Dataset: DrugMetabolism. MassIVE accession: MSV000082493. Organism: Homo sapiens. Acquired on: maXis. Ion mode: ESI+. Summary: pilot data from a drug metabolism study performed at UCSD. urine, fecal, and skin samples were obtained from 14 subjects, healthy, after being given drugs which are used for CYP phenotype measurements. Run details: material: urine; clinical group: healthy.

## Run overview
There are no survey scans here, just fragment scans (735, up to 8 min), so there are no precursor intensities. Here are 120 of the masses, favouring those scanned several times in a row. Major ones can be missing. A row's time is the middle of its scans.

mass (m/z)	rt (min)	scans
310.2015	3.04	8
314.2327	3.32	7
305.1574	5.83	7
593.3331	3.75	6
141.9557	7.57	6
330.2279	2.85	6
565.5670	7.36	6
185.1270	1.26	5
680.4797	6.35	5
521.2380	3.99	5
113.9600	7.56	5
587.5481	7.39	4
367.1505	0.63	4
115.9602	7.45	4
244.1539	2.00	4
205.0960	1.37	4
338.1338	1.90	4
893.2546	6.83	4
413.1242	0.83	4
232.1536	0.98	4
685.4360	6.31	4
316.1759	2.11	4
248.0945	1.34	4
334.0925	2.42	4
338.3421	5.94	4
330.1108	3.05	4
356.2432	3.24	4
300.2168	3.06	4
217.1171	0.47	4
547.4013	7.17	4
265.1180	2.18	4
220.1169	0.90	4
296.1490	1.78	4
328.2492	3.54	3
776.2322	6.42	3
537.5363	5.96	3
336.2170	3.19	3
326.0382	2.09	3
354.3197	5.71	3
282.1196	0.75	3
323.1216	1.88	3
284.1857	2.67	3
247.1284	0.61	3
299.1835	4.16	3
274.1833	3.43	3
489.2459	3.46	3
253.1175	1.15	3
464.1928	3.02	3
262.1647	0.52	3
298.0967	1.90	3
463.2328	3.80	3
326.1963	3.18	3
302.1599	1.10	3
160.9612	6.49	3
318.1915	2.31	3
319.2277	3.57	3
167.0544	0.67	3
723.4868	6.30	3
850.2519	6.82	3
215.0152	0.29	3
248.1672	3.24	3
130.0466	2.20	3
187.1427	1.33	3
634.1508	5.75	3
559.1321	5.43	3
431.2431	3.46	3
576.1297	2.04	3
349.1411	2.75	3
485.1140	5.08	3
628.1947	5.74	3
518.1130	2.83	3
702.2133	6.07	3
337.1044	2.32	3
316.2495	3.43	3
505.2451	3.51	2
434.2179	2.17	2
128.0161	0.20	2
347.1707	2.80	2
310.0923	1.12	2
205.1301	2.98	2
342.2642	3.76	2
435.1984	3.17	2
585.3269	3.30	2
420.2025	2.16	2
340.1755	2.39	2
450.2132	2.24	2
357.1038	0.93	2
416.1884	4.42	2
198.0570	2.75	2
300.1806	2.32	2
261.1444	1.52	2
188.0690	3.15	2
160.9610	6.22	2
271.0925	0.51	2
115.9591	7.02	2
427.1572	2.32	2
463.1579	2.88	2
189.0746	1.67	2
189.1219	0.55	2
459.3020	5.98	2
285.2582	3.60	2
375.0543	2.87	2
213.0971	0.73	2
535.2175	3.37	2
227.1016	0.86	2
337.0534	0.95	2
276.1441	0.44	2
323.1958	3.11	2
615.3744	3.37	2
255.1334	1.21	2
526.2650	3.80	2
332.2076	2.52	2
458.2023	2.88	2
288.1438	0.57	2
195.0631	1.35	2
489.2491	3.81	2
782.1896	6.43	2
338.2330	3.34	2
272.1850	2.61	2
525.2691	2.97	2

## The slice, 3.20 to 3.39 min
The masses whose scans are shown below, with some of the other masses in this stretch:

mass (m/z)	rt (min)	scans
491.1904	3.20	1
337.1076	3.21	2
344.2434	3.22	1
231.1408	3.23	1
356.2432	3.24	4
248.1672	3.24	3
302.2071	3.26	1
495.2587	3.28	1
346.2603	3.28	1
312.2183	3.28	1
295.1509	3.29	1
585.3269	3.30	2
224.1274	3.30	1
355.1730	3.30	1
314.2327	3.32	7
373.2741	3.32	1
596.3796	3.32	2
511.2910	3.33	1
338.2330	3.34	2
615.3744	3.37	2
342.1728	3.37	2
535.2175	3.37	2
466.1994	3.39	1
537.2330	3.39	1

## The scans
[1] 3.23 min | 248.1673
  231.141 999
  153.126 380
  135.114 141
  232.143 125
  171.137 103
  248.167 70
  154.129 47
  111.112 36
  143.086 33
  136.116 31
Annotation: Tentative composition C12H26NO2S+. Another ion of the same compound would help confirm this.
Assigned peaks:
- 248.167 C12H26NO2S+ precursor
- 231.141 C12H23O2S+ (loss of NH3)
- 171.137 C10H19O2+ (loss of C2H7NS)
- 153.126 C10H17O+

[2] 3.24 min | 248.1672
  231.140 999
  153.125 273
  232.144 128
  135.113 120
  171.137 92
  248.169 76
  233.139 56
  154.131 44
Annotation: Tentative composition C12H26NO2S+. Another ion of the same compound would help confirm this.
Assigned peaks:
- 248.169 C12H26NO2S+ precursor
- 231.140 C12H23O2S+ (loss of NH3)
- 171.137 C10H19O2+ (loss of C2H7NS)
- 153.125 C10H17O+

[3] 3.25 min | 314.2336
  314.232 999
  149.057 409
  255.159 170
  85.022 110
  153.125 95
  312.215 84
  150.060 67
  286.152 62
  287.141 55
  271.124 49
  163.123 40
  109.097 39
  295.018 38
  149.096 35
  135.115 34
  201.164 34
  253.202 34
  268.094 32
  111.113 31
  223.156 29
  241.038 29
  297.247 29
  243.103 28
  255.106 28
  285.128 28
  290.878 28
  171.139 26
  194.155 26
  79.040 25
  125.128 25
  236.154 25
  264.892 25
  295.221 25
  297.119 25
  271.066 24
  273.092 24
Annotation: Composition C17H32NO4+; not identified further. This scan alone may not settle the call.

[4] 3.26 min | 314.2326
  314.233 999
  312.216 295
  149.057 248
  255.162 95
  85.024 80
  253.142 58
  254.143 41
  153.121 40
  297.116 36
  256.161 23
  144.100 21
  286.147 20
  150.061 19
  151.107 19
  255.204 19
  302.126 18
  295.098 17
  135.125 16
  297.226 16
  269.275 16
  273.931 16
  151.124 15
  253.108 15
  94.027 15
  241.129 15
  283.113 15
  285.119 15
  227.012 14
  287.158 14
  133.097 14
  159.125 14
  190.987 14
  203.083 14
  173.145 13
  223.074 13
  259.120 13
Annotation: Composition C17H32NO4+; not identified further. This scan alone may not settle the call.

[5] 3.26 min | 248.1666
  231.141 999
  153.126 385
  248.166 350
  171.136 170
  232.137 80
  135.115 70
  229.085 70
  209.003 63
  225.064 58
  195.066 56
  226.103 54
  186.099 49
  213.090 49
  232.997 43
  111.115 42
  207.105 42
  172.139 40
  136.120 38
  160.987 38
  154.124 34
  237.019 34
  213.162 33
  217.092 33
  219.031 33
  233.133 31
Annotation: Tentative composition C12H26NO2S+.
Assigned peaks:
- 248.166 C12H26NO2S+ precursor
- 232.137 C11H22NO2S+ (loss of CH4)
- 231.141 C12H23O2S+ (loss of NH3)
- 171.136 C10H19O2+ (loss of C2H7NS)
- 153.126 C10H17O+
- 135.115 C10H15+
- 111.115 C8H15+ (loss of C4H11NO2S)

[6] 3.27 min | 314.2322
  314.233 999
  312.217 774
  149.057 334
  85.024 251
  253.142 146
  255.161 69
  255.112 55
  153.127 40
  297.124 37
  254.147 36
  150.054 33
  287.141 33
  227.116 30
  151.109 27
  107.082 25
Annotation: Composition C17H32NO4+; not identified further. This scan alone may not settle the call.

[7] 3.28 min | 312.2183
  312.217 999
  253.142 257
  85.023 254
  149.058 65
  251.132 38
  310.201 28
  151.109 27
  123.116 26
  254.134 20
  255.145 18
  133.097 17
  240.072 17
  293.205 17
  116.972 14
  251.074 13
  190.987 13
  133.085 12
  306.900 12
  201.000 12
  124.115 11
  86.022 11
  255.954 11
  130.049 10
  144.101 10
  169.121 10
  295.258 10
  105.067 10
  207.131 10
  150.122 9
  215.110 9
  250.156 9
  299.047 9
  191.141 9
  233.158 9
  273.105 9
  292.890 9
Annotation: Tentative composition C17H30NO4+.
Assigned peaks:
- 312.217 C17H30NO4+ precursor
- 253.142 C14H21O4+ (loss of C3H9N)
- 151.109 C10H15O+ (loss of C7H15NO3)
- 149.058 C9H9O2+
- 123.116 C9H15+ (loss of C8H15NO4)
- 86.022 C3H4NO2+

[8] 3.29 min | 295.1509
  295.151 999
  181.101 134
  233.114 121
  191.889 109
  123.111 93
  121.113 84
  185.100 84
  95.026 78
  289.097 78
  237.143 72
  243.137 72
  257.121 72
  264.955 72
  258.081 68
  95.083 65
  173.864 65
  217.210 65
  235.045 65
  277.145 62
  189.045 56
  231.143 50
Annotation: Composition C14H24NaO5+; not identified further. Another ion of the same compound would help confirm this.

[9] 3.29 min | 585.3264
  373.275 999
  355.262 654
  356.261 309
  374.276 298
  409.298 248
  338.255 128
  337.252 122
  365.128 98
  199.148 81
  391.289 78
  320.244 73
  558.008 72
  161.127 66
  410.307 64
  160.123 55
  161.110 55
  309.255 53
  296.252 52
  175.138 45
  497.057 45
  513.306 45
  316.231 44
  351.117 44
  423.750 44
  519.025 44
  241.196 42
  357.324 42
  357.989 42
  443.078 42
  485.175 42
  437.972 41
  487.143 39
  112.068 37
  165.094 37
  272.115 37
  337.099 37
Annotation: Likely formula C30H48O11 ([M+H]+, ion C30H49O11+). Class: Steroids and steroid derivatives.
Assigned peaks:
- 513.306 C27H45O9+ (loss of C3H4O2)
- 373.275 C24H37O3+
- 355.262 C24H35O2+
- 309.255 C23H33+
- 241.196 C18H25+
- 199.148 C15H19+

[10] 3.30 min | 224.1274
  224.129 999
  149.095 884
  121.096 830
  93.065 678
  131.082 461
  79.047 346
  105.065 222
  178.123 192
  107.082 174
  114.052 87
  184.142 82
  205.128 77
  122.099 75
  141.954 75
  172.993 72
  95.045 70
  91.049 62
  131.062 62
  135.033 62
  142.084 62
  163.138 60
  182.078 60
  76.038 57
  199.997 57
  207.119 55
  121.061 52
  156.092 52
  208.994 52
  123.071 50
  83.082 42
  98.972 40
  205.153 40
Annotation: Composition C12H18NO3+; not identified further. Some main peaks are unassigned, so the spectrum may be mixed.

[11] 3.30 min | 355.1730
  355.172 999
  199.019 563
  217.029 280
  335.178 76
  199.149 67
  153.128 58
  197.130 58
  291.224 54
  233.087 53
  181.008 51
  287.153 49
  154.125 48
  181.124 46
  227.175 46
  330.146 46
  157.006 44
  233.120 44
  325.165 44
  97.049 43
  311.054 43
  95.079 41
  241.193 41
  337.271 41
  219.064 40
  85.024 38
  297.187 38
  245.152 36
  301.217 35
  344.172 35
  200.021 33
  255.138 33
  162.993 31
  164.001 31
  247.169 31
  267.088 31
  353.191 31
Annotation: Tentative composition C16H28NaO7+.
Assigned peaks:
- 355.172 C16H28NaO7+ precursor
- 245.152 C14H22NaO2+ (loss of C2H6O5)
- 217.029 C6H10NaO7+ (loss of C10H18)
- 199.149 C15H19+
- 199.019 C6H8NaO6+ (loss of C10H20O)
- 181.008 C6H6NaO5+ (loss of C10H22O2)
- 153.128 C10H17O+
Possible structures for C16H28O7 [M+Na]+ (probability):
- CC1CCC(C(C)C)C(OC2OC(C(=O)O)C(O)C(O)C2O)C1: 0.29
- other: 0.71

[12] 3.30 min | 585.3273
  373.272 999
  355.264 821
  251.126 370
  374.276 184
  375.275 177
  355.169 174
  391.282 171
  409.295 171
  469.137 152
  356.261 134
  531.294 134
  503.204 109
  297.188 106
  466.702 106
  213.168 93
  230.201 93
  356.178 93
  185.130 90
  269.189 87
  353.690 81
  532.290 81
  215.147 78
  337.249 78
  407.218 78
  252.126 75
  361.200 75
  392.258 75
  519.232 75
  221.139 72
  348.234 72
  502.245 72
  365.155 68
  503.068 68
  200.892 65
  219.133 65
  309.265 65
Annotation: [M+H]+ of C30H48O11; a weak lead is Cholic acid glucuronide, CC(CCC(=O)O)C1CCC2C3C(O)CC4CC(OC5OC(C(=O)O)C(O)C(O)C5O)CCC4(C)C3CC(O)C12C or something close to it.
Assigned peaks:
- 531.294 C30H43O8+ (loss of 3 H2O)
- 409.295 C24H41O5+ (loss of C6H8O6)
- 391.282 C24H39O4+ (loss of C6H10O7)
- 373.272 C24H37O3+
- 365.155 C19H25O7+
- 361.200 C21H29O5+
- 355.264 C24H35O2+
- 297.188 C13H29O7+
- 269.189 C19H25O+
- 251.126 C14H19O4+
- 221.139 C10H21O5+
- 185.130 C14H17+

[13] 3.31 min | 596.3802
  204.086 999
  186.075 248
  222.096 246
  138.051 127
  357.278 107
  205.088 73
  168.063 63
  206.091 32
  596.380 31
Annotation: Likely formula C32H53NO9 ([M+H]+, ion C32H54NO9+).
Assigned peaks:
- 596.380 C32H54NO9+ precursor
- 357.278 C24H37O2+
- 222.096 C8H16NO6+
- 204.086 C8H14NO5+
- 186.075 C8H12NO4+
Possible structures for C32H53NO9 [M+H]+ (probability):
- CC(=O)NC1C(OC2CC3C4CCC(C(C)CCC(=O)O)C4(C)CCC3C3(C)CCC(O)CC23)OC(CO)C(O)C1O: 0.17
- CC(=O)NC1C(OC2CCC3(C)C(CCC4C3CC(O)C3(C)C(C(C)CCC(=O)O)CCC43)C2)OC(CO)C(O)C1O: 0.17
- CC(=O)NC1C(OC2CCC3(C)C(C2)CC(O)C2C3CCC3(C)C(C(C)CCC(=O)O)CCC23)OC(CO)C(O)C1O: 0.10
- CC(=O)NC1C(OC2CCC3(C)C(C2)C(O)CC2C4CCC(C(C)CCC(=O)O)C4(C)CCC23)OC(CO)C(O)C1O: 0.08
- CC(=O)NC1C(OC2CC3CC(O)CCC3(C)C3CCC4(C)C(C(C)CCC(=O)O)CCC4C23)OC(CO)C(O)C1O: 0.07
- other: 0.41

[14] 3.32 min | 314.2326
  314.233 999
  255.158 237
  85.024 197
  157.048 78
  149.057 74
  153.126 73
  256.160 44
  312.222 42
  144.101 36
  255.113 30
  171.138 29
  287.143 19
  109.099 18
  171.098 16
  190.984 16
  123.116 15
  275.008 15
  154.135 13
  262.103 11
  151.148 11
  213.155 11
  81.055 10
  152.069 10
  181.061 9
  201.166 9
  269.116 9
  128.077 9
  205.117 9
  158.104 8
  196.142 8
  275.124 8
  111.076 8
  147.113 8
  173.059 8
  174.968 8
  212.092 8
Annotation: Composition C17H32NO4+; not identified further.
Assigned peaks:
- 314.233 C17H32NO4+ precursor
- 255.158 C14H23O4+ (loss of C3H9N)
- 171.138 C10H19O2+ (loss of C7H13NO2)
- 157.048 C7H9O4+ (loss of C10H23N)
- 153.126 C10H17O+ (loss of C7H15NO3)
- 152.069 C8H10NO2+
- 151.148 C11H19+ (loss of C6H13NO4)
- 144.101 C7H14NO2+ (loss of C10H18O2)
- 123.116 C9H15+ (loss of C8H17NO4)

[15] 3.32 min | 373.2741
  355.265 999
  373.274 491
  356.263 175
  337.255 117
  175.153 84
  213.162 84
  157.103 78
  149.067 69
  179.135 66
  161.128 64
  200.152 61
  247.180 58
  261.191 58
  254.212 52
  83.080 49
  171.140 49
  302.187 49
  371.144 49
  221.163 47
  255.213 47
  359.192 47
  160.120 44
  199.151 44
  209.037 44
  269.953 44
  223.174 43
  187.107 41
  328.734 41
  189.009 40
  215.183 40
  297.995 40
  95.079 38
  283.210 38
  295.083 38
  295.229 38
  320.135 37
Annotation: Likely formula C24H36O3 ([M+H]+, ion C24H37O3+). Class: Steroids and steroid derivatives.
Assigned peaks:
- 373.274 C24H37O3+ precursor
- 355.265 C24H35O2+ (loss of H2O)
- 213.162 C16H21+ (loss of C8H16O3)

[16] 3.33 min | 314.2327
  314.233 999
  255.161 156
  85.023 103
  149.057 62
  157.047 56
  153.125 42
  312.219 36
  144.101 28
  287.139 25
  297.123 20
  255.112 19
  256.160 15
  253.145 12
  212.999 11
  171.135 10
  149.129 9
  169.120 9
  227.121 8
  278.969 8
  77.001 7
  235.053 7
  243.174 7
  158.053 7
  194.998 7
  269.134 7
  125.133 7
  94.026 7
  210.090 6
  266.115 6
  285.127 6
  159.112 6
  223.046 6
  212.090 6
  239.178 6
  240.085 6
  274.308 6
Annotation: Composition C17H32NO4+; not identified further. This scan alone may not settle the call.

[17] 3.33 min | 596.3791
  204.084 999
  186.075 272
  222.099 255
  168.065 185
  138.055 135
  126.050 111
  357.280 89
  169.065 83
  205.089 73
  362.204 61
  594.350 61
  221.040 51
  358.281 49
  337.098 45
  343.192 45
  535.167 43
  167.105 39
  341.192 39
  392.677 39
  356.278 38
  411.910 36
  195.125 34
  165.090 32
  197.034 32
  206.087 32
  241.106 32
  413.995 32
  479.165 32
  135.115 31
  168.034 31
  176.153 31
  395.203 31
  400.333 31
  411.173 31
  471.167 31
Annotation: Likely formula C32H53NO9 ([M+H]+, ion C32H54NO9+). Class: Steroids and steroid derivatives.
Assigned peaks:
- 357.280 C24H37O2+
- 343.192 C14H31O9+
- 204.084 C8H14NO5+
- 186.075 C8H12NO4+
- 169.065 C12H9O+
- 168.065 C8H10NO3+
- 138.055 C7H8NO2+
Possible structures for C32H53NO9 [M+H]+ (probability):
- CC(=O)NC1C(OC2CC3C4CCC(C(C)CCC(=O)O)C4(C)CCC3C3(C)CCC(O)CC23)OC(CO)C(O)C1O: 0.17
- CC(=O)NC1C(OC2CCC3(C)C(CCC4C3CC(O)C3(C)C(C(C)CCC(=O)O)CCC43)C2)OC(CO)C(O)C1O: 0.17
- CC(=O)NC1C(OC2CCC3(C)C(C2)CC(O)C2C3CCC3(C)C(C(C)CCC(=O)O)CCC23)OC(CO)C(O)C1O: 0.10
- CC(=O)NC1C(OC2CCC3(C)C(C2)C(O)CC2C4CCC(C(C)CCC(=O)O)C4(C)CCC23)OC(CO)C(O)C1O: 0.08
- CC(=O)NC1C(OC2CC3CC(O)CCC3(C)C3CCC4(C)C(C(C)CCC(=O)O)CCC4C23)OC(CO)C(O)C1O: 0.07
- other: 0.41

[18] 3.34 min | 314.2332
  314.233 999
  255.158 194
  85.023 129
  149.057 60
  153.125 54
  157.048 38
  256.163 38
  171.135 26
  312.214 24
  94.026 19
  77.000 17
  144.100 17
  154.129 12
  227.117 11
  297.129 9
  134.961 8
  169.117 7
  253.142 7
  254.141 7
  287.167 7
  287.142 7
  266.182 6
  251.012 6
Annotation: Composition C17H32NO4+; not identified further.
Assigned peaks:
- 314.233 C17H32NO4+ precursor
- 255.158 C14H23O4+ (loss of C3H9N)
- 171.135 C10H19O2+ (loss of C7H13NO2)
- 157.048 C7H9O4+ (loss of C10H23N)
- 153.125 C10H17O+ (loss of C7H15NO3)
- 144.100 C7H14NO2+ (loss of C10H18O2)

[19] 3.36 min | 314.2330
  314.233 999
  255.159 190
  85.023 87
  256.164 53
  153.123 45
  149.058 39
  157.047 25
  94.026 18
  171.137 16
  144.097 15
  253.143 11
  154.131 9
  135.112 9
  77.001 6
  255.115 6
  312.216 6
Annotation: Composition C17H32NO4+; not identified further.
Assigned peaks:
- 314.233 C17H32NO4+ precursor
- 255.159 C14H23O4+ (loss of C3H9N)
- 171.137 C10H19O2+ (loss of C7H13NO2)
- 157.047 C7H9O4+ (loss of C10H23N)
- 149.058 C9H9O2+

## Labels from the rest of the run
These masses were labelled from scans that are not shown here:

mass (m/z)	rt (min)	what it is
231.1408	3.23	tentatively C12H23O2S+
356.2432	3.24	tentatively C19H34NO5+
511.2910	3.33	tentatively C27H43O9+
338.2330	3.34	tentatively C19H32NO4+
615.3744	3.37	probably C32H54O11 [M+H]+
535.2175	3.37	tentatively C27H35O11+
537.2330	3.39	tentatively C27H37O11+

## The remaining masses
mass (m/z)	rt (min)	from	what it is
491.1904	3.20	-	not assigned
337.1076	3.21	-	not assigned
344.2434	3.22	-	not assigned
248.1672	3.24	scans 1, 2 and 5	tentatively C12H26NO2S+
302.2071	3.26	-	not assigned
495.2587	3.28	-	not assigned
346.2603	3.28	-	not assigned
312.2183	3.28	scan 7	tentatively C17H30NO4+
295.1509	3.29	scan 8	probably C14H24NaO5+
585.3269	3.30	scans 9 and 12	tentatively Cholic acid glucuronide or an isomer, C30H48O11 [M+H]+
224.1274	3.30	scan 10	probably C12H18NO3+ (the spectrum may be mixed)
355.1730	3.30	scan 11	tentatively C16H28NaO7+
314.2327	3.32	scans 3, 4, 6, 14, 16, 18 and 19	probably C17H32NO4+
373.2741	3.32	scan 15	probably C24H36O3 [M+H]+
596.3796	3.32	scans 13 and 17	probably C32H53NO9 [M+H]+
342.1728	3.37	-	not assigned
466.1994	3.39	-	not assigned